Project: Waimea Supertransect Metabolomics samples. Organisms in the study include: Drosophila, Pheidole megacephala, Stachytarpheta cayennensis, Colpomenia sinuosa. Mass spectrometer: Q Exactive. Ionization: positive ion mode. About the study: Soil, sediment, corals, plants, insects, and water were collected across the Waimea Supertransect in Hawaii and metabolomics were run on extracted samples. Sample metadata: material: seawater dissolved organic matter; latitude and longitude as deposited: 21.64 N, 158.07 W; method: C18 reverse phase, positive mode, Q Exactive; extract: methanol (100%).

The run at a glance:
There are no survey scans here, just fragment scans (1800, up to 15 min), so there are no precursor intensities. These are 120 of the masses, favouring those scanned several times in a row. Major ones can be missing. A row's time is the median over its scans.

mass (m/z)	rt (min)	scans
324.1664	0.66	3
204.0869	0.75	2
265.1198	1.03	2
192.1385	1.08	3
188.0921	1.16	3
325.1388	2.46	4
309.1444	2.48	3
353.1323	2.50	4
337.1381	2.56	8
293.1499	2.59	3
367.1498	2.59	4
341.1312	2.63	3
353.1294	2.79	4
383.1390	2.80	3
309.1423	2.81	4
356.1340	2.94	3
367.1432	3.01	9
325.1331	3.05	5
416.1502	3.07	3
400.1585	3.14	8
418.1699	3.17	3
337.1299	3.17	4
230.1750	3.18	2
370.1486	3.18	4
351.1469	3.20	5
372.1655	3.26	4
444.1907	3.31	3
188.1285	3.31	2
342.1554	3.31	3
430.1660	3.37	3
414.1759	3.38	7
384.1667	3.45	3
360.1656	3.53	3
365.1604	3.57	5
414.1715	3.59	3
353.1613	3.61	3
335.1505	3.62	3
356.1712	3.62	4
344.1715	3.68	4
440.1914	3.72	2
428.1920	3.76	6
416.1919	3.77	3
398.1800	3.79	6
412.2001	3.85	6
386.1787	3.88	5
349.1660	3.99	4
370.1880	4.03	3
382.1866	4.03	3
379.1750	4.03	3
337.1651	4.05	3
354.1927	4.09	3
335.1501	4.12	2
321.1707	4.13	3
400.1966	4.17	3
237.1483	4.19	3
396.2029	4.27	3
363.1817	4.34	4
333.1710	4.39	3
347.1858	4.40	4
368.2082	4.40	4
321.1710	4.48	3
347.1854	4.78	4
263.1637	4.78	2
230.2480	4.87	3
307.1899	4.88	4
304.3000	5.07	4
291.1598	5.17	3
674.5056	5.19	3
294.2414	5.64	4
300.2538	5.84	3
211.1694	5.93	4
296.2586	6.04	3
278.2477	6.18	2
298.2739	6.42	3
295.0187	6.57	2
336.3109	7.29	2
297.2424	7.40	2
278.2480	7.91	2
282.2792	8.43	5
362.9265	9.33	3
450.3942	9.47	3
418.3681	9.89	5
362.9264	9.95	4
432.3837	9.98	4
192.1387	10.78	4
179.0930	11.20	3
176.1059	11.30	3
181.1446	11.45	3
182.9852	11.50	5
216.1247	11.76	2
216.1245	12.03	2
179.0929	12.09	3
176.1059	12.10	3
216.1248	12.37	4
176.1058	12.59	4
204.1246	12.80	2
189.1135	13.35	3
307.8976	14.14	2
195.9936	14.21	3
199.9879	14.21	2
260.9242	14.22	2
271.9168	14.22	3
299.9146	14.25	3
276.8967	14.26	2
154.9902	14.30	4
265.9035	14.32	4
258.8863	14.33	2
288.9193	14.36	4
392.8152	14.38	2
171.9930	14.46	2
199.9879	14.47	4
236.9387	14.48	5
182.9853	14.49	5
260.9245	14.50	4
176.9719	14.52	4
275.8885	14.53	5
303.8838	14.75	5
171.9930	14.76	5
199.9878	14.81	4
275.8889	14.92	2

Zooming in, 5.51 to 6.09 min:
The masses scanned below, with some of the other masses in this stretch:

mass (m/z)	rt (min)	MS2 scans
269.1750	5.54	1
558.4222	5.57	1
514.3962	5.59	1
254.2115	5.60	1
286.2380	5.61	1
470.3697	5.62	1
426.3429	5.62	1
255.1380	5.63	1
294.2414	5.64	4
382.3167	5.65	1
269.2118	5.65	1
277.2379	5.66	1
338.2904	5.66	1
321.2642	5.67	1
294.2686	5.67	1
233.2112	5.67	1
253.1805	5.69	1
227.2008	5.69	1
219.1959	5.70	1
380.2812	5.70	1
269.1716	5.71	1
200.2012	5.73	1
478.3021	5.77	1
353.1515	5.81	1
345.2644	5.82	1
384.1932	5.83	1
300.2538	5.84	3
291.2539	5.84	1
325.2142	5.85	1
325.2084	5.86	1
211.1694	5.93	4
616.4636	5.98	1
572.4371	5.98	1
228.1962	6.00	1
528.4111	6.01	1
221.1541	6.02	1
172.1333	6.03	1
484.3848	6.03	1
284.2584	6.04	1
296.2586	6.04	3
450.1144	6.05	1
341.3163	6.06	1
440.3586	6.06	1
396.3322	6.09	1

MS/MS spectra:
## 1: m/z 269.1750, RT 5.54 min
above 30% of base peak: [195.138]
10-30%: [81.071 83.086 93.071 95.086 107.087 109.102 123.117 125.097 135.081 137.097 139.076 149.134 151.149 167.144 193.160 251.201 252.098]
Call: Likely formula C15H24O4 ([M+H]+, ion C15H25O4+).
Peak assignments: m/z 81.071 C6H9+ loss of C9H16O4 | m/z 83.086 C6H11+ loss of C9H14O4 | m/z 93.071 C7H9+ loss of C8H16O4 | m/z 95.086 C7H11+ loss of C8H14O4 | m/z 107.087 C8H11+ loss of C7H14O4 | m/z 109.102 C8H13+ loss of C7H12O4 | m/z 123.117 C9H15+ loss of C6H10O4 | m/z 125.097 C8H13O+ loss of C7H12O3 | m/z 135.081 C9H11O+ loss of C6H14O3 | m/z 137.097 C9H13O+ loss of C6H12O3 | m/z 139.076 C8H11O2+ loss of C7H14O2 | m/z 149.134 C11H17+ loss of C4H8O4 | m/z 151.149 C11H19+ loss of C4H6O4 | m/z 167.144 C11H19O+ loss of C4H6O3 | m/z 193.160 C13H21O+ loss of C2H4O3 | m/z 195.138 C12H19O2+ loss of C3H6O2

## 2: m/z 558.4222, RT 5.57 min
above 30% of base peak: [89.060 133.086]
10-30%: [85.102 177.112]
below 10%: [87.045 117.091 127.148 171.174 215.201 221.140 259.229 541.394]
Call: [M+NH4]+ of C27H56O10; best candidate, uncertain: CCCCCCCCCOCCOCCOCCOCCOCCOCCOCCOCCOCCO. Class: Organooxygen compounds.
Peak assignments: m/z 85.102 C6H13+ | m/z 87.045 C4H7O2+ | m/z 89.060 C4H9O2+ | m/z 117.091 C6H13O2+ | m/z 133.086 C6H13O3+ | m/z 177.112 C8H17O4+ | m/z 215.201 C13H27O2+ | m/z 541.394 C27H57O10+ loss of NH3
Chance of each structure for C27H56O10 [M+NH4]+: CCCCCCCCCOCCOCCOCCOCCOCCOCCOCCOCCOCCO: 0.70 | none of these: 0.30

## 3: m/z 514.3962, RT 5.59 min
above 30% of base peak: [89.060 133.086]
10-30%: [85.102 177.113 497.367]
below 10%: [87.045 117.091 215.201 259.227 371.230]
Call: [M+NH4]+ of C25H52O9; best candidate, uncertain: CCCCCCCCCOCCOCCOCCOCCOCCOCCOCCOCCO. Class: Organooxygen compounds.
Peak assignments: m/z 85.102 C6H13+ | m/z 87.045 C4H7O2+ | m/z 89.060 C4H9O2+ | m/z 117.091 C6H13O2+ | m/z 133.086 C6H13O3+ | m/z 177.113 C8H17O4+ | m/z 215.201 C13H27O2+ | m/z 259.227 C15H31O3+ | m/z 371.230 C16H35O9+ loss of C9H21N
Chance of each structure for C25H52O9 [M+NH4]+: CCCCCCCCCOCCOCCOCCOCCOCCOCCOCCOCCO: 0.65 | none of these: 0.35

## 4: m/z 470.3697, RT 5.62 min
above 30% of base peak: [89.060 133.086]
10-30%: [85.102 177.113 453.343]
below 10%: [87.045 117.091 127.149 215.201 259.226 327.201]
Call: [M+NH4]+ of C23H48O8; best candidate, uncertain: CCCCCCCCCOCCOCCOCCOCCOCCOCCOCCO. Class: Organooxygen compounds.
Peak assignments: m/z 85.102 C6H13+ | m/z 89.060 C4H9O2+ | m/z 117.091 C6H13O2+ | m/z 133.086 C6H13O3+ | m/z 177.113 C8H17O4+ | m/z 215.201 C13H27O2+ | m/z 327.201 C14H31O8+ loss of C9H21N | m/z 453.343 C23H49O8+ loss of NH3
Chance of each structure for C23H48O8 [M+NH4]+: CCCCCCCCCOCCOCCOCCOCCOCCOCCOCCO: 0.51 | none of these: 0.49

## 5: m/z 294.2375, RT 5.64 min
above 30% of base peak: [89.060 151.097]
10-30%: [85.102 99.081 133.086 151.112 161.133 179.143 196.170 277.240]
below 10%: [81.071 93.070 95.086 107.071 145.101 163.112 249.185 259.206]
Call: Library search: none. Formula: undetermined. By mass alone: 107.071 C4H11O3+, 93.070 C7H9+, 89.060 C4H9O2+, 85.102 C6H13+, 81.071 C6H9+. Often a marker: 89.060 (polyethylene glycol unit); isomers are possible.

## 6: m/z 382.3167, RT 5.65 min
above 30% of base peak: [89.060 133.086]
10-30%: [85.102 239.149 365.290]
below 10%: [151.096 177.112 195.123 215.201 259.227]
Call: Likely formula C19H40O6 ([M+NH4]+, ion C19H44NO6+). Class: Organooxygen compounds.
Peak assignments: m/z 85.102 C6H13+ | m/z 89.060 C4H9O2+ | m/z 133.086 C6H13O3+ | m/z 177.112 C8H17O4+ | m/z 239.149 C10H23O6+ loss of C9H21N | m/z 365.290 C19H41O6+ loss of NH3

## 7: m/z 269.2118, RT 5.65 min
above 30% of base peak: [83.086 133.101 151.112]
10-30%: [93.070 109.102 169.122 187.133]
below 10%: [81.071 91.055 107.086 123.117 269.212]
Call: Ion formula C16H29O3+; adduct and structure open.
Peak assignments: m/z 83.086 C6H11+ loss of C10H18O3 | m/z 93.070 C7H9+ loss of C9H20O3 | m/z 107.086 C8H11+ loss of C8H18O3 | m/z 109.102 C8H13+ loss of C8H16O3 | m/z 123.117 C9H15+ loss of C7H14O3 | m/z 133.101 C10H13+ | m/z 151.112 C10H15O+ loss of C6H14O2 | m/z 169.122 C10H17O2+ loss of C6H12O | m/z 187.133 C10H19O3+ loss of C6H10 | m/z 269.212 C16H29O3+ precursor

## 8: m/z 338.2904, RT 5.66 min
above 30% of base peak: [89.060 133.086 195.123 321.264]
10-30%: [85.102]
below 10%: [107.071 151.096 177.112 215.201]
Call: Likely formula C17H36O5 ([M+NH4]+, ion C17H40NO5+). Class: Organooxygen compounds.
Peak assignments: m/z 85.102 C6H13+ | m/z 107.071 C4H11O3+ | m/z 151.096 C6H15O4+ loss of C11H25NO | m/z 195.123 C8H19O5+ loss of C9H21N | m/z 321.264 C17H37O5+ loss of NH3
Chance of each structure for C17H36O5 [M+NH4]+: 2-[2-[2-(2-nonoxyethoxy)ethoxy]ethoxy]ethanol, CCCCCCCCCOCCOCCOCCOCCO: 0.34 | 2-[2-[2-[2-(7-methyloctoxy)ethoxy]ethoxy]ethoxy]ethanol, CC(C)CCCCCCOCCOCCOCCOCCO: 0.06 | none of these: 0.60

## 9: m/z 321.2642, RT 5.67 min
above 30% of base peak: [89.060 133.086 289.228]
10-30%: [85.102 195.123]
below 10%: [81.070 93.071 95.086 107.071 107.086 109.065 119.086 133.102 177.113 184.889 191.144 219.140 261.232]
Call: Elutes with scan 8, and together they fit one molecule, C17H36O5, as [M+NH4]+ there and [M+H]+ here. The ion is then C17H37O5+.
Peak assignments: m/z 81.070 C6H9+ | m/z 85.102 C6H13+ | m/z 93.071 C7H9+ | m/z 95.086 C7H11+ | m/z 107.071 C4H11O3+ | m/z 107.086 C8H11+ | m/z 109.065 C7H9O+ | m/z 119.086 C9H11+ | m/z 133.102 C10H13+ | m/z 195.123 C8H19O5+ loss of C9H18
Chance of each structure for C17H36O5 [M+H]+: 2-[2-[2-(2-nonoxyethoxy)ethoxy]ethoxy]ethanol, CCCCCCCCCOCCOCCOCCOCCO: 0.17 | none of these: 0.83

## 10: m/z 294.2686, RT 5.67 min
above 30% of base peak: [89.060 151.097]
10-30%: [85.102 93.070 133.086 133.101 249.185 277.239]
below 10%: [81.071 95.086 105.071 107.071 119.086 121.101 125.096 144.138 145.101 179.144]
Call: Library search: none. Formula: undetermined. By mass alone: 93.070 C7H9+, 89.060 C4H9O2+, 85.102 C6H13+. Often a marker: 89.060 (polyethylene glycol unit); isomers are possible.

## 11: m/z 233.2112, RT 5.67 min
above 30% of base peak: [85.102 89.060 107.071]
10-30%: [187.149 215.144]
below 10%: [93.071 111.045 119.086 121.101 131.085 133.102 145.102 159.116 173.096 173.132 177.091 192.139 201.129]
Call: Likely formula C13H28O3 ([M+H]+, ion C13H29O3+).
Peak assignments: m/z 85.102 C6H13+ loss of C7H16O3 | m/z 93.071 C7H9+ | m/z 107.071 C4H11O3+ loss of C9H18 | m/z 121.101 C9H13+
Chance of each structure for C13H28O3 [M+H]+: 2-(2-nonoxyethoxy)ethanol, CCCCCCCCCOCCOCCO: 0.27 | 2-[2-(7-methyloctoxy)ethoxy]ethanol, CC(C)CCCCCCOCCOCCO: 0.10 | none of these: 0.63

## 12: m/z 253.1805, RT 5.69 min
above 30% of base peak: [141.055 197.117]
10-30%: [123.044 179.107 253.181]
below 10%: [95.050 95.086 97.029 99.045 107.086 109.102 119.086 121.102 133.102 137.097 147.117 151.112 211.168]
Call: Likely formula C15H24O3 ([M+H]+, ion C15H25O3+).
Peak assignments: m/z 95.050 C6H7O+ loss of C9H18O2 | m/z 95.086 C7H11+ loss of C8H14O3 | m/z 97.029 C5H5O2+ loss of C10H20O | m/z 99.045 C5H7O2+ loss of C10H18O | m/z 107.086 C8H11+ loss of C7H14O3 | m/z 109.102 C8H13+ loss of C7H12O3 | m/z 123.044 C7H7O2+ loss of C8H18O | m/z 133.102 C10H13+ loss of C5H12O3 | m/z 137.097 C9H13O+ loss of C6H12O2 | m/z 141.055 C7H9O3+ loss of C8H16 | m/z 147.117 C11H15+ loss of C4H10O3 | m/z 151.112 C10H15O+ loss of C5H10O2 | m/z 179.107 C11H15O2+ loss of C4H10O | m/z 197.117 C11H17O3+ loss of C4H8 | m/z 253.181 C15H25O3+ precursor

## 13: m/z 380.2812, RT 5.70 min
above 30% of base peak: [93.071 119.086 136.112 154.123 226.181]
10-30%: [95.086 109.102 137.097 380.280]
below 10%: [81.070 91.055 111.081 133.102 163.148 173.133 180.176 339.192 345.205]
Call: Ion formula probably C22H38NO4+.
Peak assignments: m/z 81.070 C6H9+ | m/z 91.055 C7H7+ | m/z 93.071 C7H9+ | m/z 95.086 C7H11+ | m/z 109.102 C8H13+ | m/z 111.081 C7H11O+ | m/z 119.086 C9H11+ | m/z 133.102 C10H13+ | m/z 136.112 C9H14N+ | m/z 137.097 C9H13O+ | m/z 154.123 C9H16NO+ | m/z 163.148 C12H19+ | m/z 173.133 C13H17+ | m/z 180.176 C12H22N+ | m/z 226.181 C13H24NO2+ loss of C9H14O2 | m/z 380.280 C22H38NO4+ precursor

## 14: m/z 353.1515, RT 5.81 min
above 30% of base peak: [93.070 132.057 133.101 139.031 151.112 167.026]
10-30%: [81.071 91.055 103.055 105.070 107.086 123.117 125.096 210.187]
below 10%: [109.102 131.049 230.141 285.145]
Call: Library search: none. Candidate ion formulas, none certain: C18H26O5P+, score 0.81; C17H25N2O4S+, score 0.16. If right, neutral C18H25O5P, [M+H]+. If C18H26O5P+: assigned product ions: 151.112 C10H15O+, 133.101 C10H13+, 131.049 C9H7O+, 125.096 C8H13O+, 123.117 C9H15+, 109.102 C8H13+, 107.086 C8H11+, 105.070 C8H9+, 103.055 C8H7+, 93.070 C7H9+, 91.055 C7H7+, 81.071 C6H9+.

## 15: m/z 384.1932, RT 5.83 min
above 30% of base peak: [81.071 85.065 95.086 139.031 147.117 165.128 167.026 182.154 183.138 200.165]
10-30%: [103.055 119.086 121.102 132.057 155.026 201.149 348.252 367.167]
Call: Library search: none. Candidate ion formulas, none certain: C20H31ClNO4+, score 0.13. Losses from the precursor: NH3 to 367.167. By mass alone: 147.117 C11H15+, 121.102 C9H13+, 119.086 C9H11+, 103.055 C8H7+, 95.086 C7H11+, 85.065 C5H9O+, 81.071 C6H9+.

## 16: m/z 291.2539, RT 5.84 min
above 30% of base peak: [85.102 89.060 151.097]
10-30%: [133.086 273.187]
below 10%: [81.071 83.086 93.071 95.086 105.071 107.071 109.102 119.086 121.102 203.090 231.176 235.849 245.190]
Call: Likely formula C16H34O4 ([M+H]+, ion C16H35O4+). Class: Organooxygen compounds.
Peak assignments: m/z 81.071 C6H9+ | m/z 83.086 C6H11+ | m/z 85.102 C6H13+ | m/z 93.071 C7H9+ | m/z 95.086 C7H11+ | m/z 105.071 C8H9+ | m/z 107.071 C4H11O3+ loss of C12H24O | m/z 109.102 C8H13+ | m/z 119.086 C9H11+ | m/z 121.102 C9H13+ | m/z 151.097 C6H15O4+ loss of C10H20

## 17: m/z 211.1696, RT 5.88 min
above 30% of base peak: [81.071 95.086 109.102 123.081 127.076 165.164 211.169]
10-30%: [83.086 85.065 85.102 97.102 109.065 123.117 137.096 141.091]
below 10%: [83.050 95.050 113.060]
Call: Likely formula C13H22O2 ([M+H]+, ion C13H23O2+).
Peak assignments: m/z 81.071 C6H9+ loss of C7H14O2 | m/z 83.050 C5H7O+ loss of C8H16O | m/z 83.086 C6H11+ loss of C7H12O2 | m/z 85.065 C5H9O+ loss of C8H14O | m/z 85.102 C6H13+ loss of C7H10O2 | m/z 95.050 C6H7O+ loss of C7H16O | m/z 95.086 C7H11+ loss of C6H12O2 | m/z 97.102 C7H13+ loss of C6H10O2 | m/z 109.065 C7H9O+ loss of C6H14O | m/z 109.102 C8H13+ loss of C5H10O2 | m/z 113.060 C6H9O2+ loss of C7H14 | m/z 123.081 C8H11O+ loss of C5H12O | m/z 123.117 C9H15+ loss of C4H8O2 | m/z 127.076 C7H11O2+ loss of C6H12 | m/z 137.096 C9H13O+ loss of C4H10O | m/z 141.091 C8H13O2+ loss of C5H10 | m/z 165.164 C12H21+ loss of CH2O2 | m/z 211.169 C13H23O2+ precursor

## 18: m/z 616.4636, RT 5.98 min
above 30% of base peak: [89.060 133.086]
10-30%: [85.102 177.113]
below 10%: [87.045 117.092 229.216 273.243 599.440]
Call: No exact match. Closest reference: Polidocanol, CCCCCCCCCCCCOCCOCCOCCOCCOCCOCCOCCOCCOCCO ([M+NH4]+ 600.4681), shifted by +15.9949 (+O). Likely C30H62O11, observed as [M+NH4]+. The scaffold is a hypothesis.
Peak assignments: m/z 85.102 C6H13+ | m/z 87.045 C4H7O2+ | m/z 89.060 C4H9O2+ | m/z 117.092 C6H13O2+ | m/z 133.086 C6H13O3+ | m/z 177.113 C8H17O4+ | m/z 229.216 C14H29O2+ | m/z 273.243 C16H33O3+ | m/z 599.440 C30H63O11+ loss of NH3

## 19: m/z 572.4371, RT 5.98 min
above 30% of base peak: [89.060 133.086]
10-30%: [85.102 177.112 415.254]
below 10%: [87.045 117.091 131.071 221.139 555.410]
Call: Tentatively CCCCCCCCCCOCCOCCOCCOCCOCCOCCOCCOCCOCCO or a related isomer (C28H58O10, [M+NH4]+). Class: Organooxygen compounds.
Peak assignments: m/z 85.102 C6H13+ | m/z 87.045 C4H7O2+ | m/z 89.060 C4H9O2+ | m/z 133.086 C6H13O3+ | m/z 177.112 C8H17O4+ | m/z 415.254 C18H39O10+ loss of C10H23N | m/z 555.410 C28H59O10+ loss of NH3
Chance of each structure for C28H58O10 [M+NH4]+: CCCCCCCCCCOCCOCCOCCOCCOCCOCCOCCOCCOCCO: 0.32 | CC(C)CCCCCCCOCCOCCOCCOCCOCCOCCOCCOCCOCCO: 0.04 | none of these: 0.64

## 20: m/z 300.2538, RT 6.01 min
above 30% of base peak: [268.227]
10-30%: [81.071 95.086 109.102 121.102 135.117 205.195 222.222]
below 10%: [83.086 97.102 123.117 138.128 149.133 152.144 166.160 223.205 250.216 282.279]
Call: Likely formula C17H33NO3 ([M+H]+, ion C17H34NO3+).
Peak assignments: m/z 81.071 C6H9+ | m/z 83.086 C6H11+ | m/z 95.086 C7H11+ | m/z 97.102 C7H13+ | m/z 109.102 C8H13+ loss of C9H21NO3 | m/z 121.102 C9H13+ | m/z 123.117 C9H15+ loss of C8H19NO3 | m/z 135.117 C10H15+ | m/z 138.128 C9H16N+ loss of C8H18O3 | m/z 149.133 C11H17+ | m/z 152.144 C10H18N+ loss of C7H16O3 | m/z 166.160 C11H20N+ loss of C6H14O3 | m/z 205.195 C15H25+ | m/z 222.222 C15H28N+ loss of C2H6O3 | m/z 223.205 C15H27O+ loss of C2H7NO2 | m/z 250.216 C16H28NO+ | m/z 268.227 C16H30NO2+ loss of CH4O

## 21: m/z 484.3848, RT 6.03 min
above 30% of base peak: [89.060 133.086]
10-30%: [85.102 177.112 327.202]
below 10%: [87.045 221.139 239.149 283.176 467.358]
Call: Likely formula C24H50O8 ([M+NH4]+, ion C24H54NO8+). Class: Organooxygen compounds.
Peak assignments: m/z 85.102 C6H13+ | m/z 89.060 C4H9O2+ | m/z 133.086 C6H13O3+ | m/z 177.112 C8H17O4+ | m/z 239.149 C10H23O6+ | m/z 327.202 C14H31O8+ loss of C10H23N | m/z 467.358 C24H51O8+ loss of NH3
Chance of each structure for C24H50O8 [M+NH4]+: CCCCCCCCCCOCCOCCOCCOCCOCCOCCOCCO: 0.56 | none of these: 0.44

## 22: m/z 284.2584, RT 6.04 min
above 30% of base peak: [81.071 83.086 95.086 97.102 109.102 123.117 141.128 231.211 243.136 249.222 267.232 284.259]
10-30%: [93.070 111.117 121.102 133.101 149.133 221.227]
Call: Ion formula C17H34NO2+; adduct and structure open.
Peak assignments: m/z 81.071 C6H9+ | m/z 83.086 C6H11+ | m/z 93.070 C7H9+ | m/z 95.086 C7H11+ loss of C10H23NO2 | m/z 97.102 C7H13+ loss of C10H21NO2 | m/z 109.102 C8H13+ loss of C9H21NO2 | m/z 111.117 C8H15+ loss of C9H19NO2 | m/z 121.102 C9H13+ | m/z 123.117 C9H15+ loss of C8H19NO2 | m/z 133.101 C10H13+ | m/z 141.128 C9H17O+ loss of C8H17NO | m/z 149.133 C11H17+ | m/z 221.227 C16H29+ loss of CH5NO2 | m/z 231.211 C17H27+ loss of 2 H2O + NH3 | m/z 249.222 C17H29O+ loss of H2O + NH3 | m/z 267.232 C17H31O2+ loss of NH3 | m/z 284.259 C17H34NO2+ precursor

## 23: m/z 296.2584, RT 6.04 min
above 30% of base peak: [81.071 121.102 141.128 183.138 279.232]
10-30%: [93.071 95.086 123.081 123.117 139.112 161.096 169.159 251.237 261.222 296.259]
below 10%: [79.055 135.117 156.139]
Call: Ion formula C18H34NO2+; adduct and structure open.
Peak assignments: m/z 79.055 C6H7+ | m/z 81.071 C6H9+ | m/z 93.071 C7H9+ | m/z 95.086 C7H11+ | m/z 121.102 C9H13+ loss of C9H21NO2 | m/z 123.081 C8H11O+ loss of C10H23NO | m/z 123.117 C9H15+ loss of C9H19NO2 | m/z 135.117 C10H15+ loss of C8H19NO2 | m/z 139.112 C9H15O+ loss of C9H19NO | m/z 141.128 C9H17O+ loss of C9H17NO | m/z 156.139 C9H18NO+ loss of C9H16O | m/z 161.096 C11H13O+ | m/z 169.159 C11H21O+ loss of C7H13NO | m/z 183.138 C11H19O2+ loss of C7H15N | m/z 251.237 C17H31O+ loss of CH3NO | m/z 261.222 C18H29O+ loss of H2O + NH3 | m/z 279.232 C18H31O2+ loss of NH3 | m/z 296.259 C18H34NO2+ precursor

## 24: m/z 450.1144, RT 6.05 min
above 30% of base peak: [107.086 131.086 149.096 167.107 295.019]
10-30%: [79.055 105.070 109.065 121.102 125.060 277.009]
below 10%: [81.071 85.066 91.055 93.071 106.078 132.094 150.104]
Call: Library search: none. Candidate ion formulas, none certain: C19H20N3O10+, score 0.42. By mass alone: 131.086 C10H11+, 125.060 C7H9O2+, 121.102 C9H13+, 107.086 C8H11+, 105.070 C8H9+, 93.071 C7H9+, 91.055 C7H7+, 85.066 C5H9O+, 81.071 C6H9+, 79.055 C6H7+.

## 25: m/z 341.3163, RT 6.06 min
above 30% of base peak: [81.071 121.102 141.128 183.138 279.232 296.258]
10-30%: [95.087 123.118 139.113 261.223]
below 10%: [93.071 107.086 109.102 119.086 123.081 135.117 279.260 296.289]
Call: Likely formula C20H40N2O2 ([M+H]+, ion C20H41N2O2+). A better scan would help confirm this.
Peak assignments: m/z 81.071 C6H9+ | m/z 93.071 C7H9+ | m/z 95.087 C7H11+ | m/z 107.086 C8H11+ | m/z 109.102 C8H13+ | m/z 119.086 C9H11+ | m/z 121.102 C9H13+ | m/z 123.081 C8H11O+ | m/z 123.118 C9H15+ | m/z 135.117 C10H15+ | m/z 139.113 C9H15O+ | m/z 141.128 C9H17O+ | m/z 183.138 C11H19O2+ loss of C9H22N2 | m/z 296.258 C18H34NO2+ loss of C2H7N

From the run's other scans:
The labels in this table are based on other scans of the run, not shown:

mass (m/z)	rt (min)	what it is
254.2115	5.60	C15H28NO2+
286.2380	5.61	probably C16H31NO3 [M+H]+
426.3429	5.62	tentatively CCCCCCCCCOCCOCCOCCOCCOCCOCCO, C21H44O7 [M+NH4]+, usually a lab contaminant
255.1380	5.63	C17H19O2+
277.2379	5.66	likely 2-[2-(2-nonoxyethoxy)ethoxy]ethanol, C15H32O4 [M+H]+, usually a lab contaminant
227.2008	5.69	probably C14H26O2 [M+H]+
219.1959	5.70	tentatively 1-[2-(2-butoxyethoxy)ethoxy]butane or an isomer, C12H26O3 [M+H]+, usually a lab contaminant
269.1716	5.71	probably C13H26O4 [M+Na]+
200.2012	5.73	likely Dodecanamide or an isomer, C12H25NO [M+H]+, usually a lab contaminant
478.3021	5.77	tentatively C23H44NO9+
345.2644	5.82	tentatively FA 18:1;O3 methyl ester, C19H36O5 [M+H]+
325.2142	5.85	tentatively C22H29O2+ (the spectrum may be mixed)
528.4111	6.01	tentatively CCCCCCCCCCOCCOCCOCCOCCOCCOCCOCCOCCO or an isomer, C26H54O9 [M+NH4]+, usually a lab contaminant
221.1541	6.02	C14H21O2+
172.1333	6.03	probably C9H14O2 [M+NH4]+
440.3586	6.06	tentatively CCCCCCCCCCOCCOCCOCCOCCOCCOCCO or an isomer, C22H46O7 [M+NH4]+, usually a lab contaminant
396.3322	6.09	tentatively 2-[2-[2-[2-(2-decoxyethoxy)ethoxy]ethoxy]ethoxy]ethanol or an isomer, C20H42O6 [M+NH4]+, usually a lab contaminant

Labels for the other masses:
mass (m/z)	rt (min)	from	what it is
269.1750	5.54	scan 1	probably C15H24O4 [M+H]+
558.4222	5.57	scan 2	tentatively CCCCCCCCCOCCOCCOCCOCCOCCOCCOCCOCCOCCO, C27H56O10 [M+NH4]+, usually a lab contaminant
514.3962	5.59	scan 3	tentatively CCCCCCCCCOCCOCCOCCOCCOCCOCCOCCOCCO, C25H52O9 [M+NH4]+, usually a lab contaminant
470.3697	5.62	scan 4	tentatively CCCCCCCCCOCCOCCOCCOCCOCCOCCOCCO, C23H48O8 [M+NH4]+, usually a lab contaminant
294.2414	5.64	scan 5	unknown
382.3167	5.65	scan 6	probably C19H40O6 [M+NH4]+, in a PEG-type series, so probably a contaminant
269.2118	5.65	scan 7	C16H29O3+
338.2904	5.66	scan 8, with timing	probably [M+NH4]+ of the molecule that gives 321.2642 (C17H36O5)
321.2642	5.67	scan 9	probably C17H36O5 [M+H]+
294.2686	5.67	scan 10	unknown
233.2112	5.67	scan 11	probably C13H28O3 [M+H]+
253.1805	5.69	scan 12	probably C15H24O3 [M+H]+
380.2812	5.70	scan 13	tentatively C22H38NO4+
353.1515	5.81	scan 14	unknown
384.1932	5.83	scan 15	unknown
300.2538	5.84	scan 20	probably C17H33NO3 [M+H]+
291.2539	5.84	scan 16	probably C16H34O4 [M+H]+
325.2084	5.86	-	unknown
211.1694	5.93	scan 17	probably C13H22O2 [M+H]+
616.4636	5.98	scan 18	probably C30H62O11 [M+NH4]+, in a PEG-type series, so probably a contaminant
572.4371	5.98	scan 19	tentatively CCCCCCCCCCOCCOCCOCCOCCOCCOCCOCCOCCOCCO or an isomer, C28H58O10 [M+NH4]+, usually a lab contaminant
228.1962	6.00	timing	probably [M+NH4]+ of the molecule that gives 211.1694 (C13H22O2)
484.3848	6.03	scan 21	probably C24H50O8 [M+NH4]+, in a PEG-type series, so probably a contaminant
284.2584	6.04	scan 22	C17H34NO2+
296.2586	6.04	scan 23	C18H34NO2+
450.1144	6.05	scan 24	unknown
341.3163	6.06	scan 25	probably C20H40N2O2 [M+H]+

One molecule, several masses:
- At 5.67 min, 2 masses probably come from one molecule, C17H36O5: 321.2642 [M+H]+ and 338.2904 [M+NH4]+.
- At 5.93 min, 2 masses probably come from one molecule, C13H22O2: 211.1694 [M+H]+ and 228.1962 [M+NH4]+.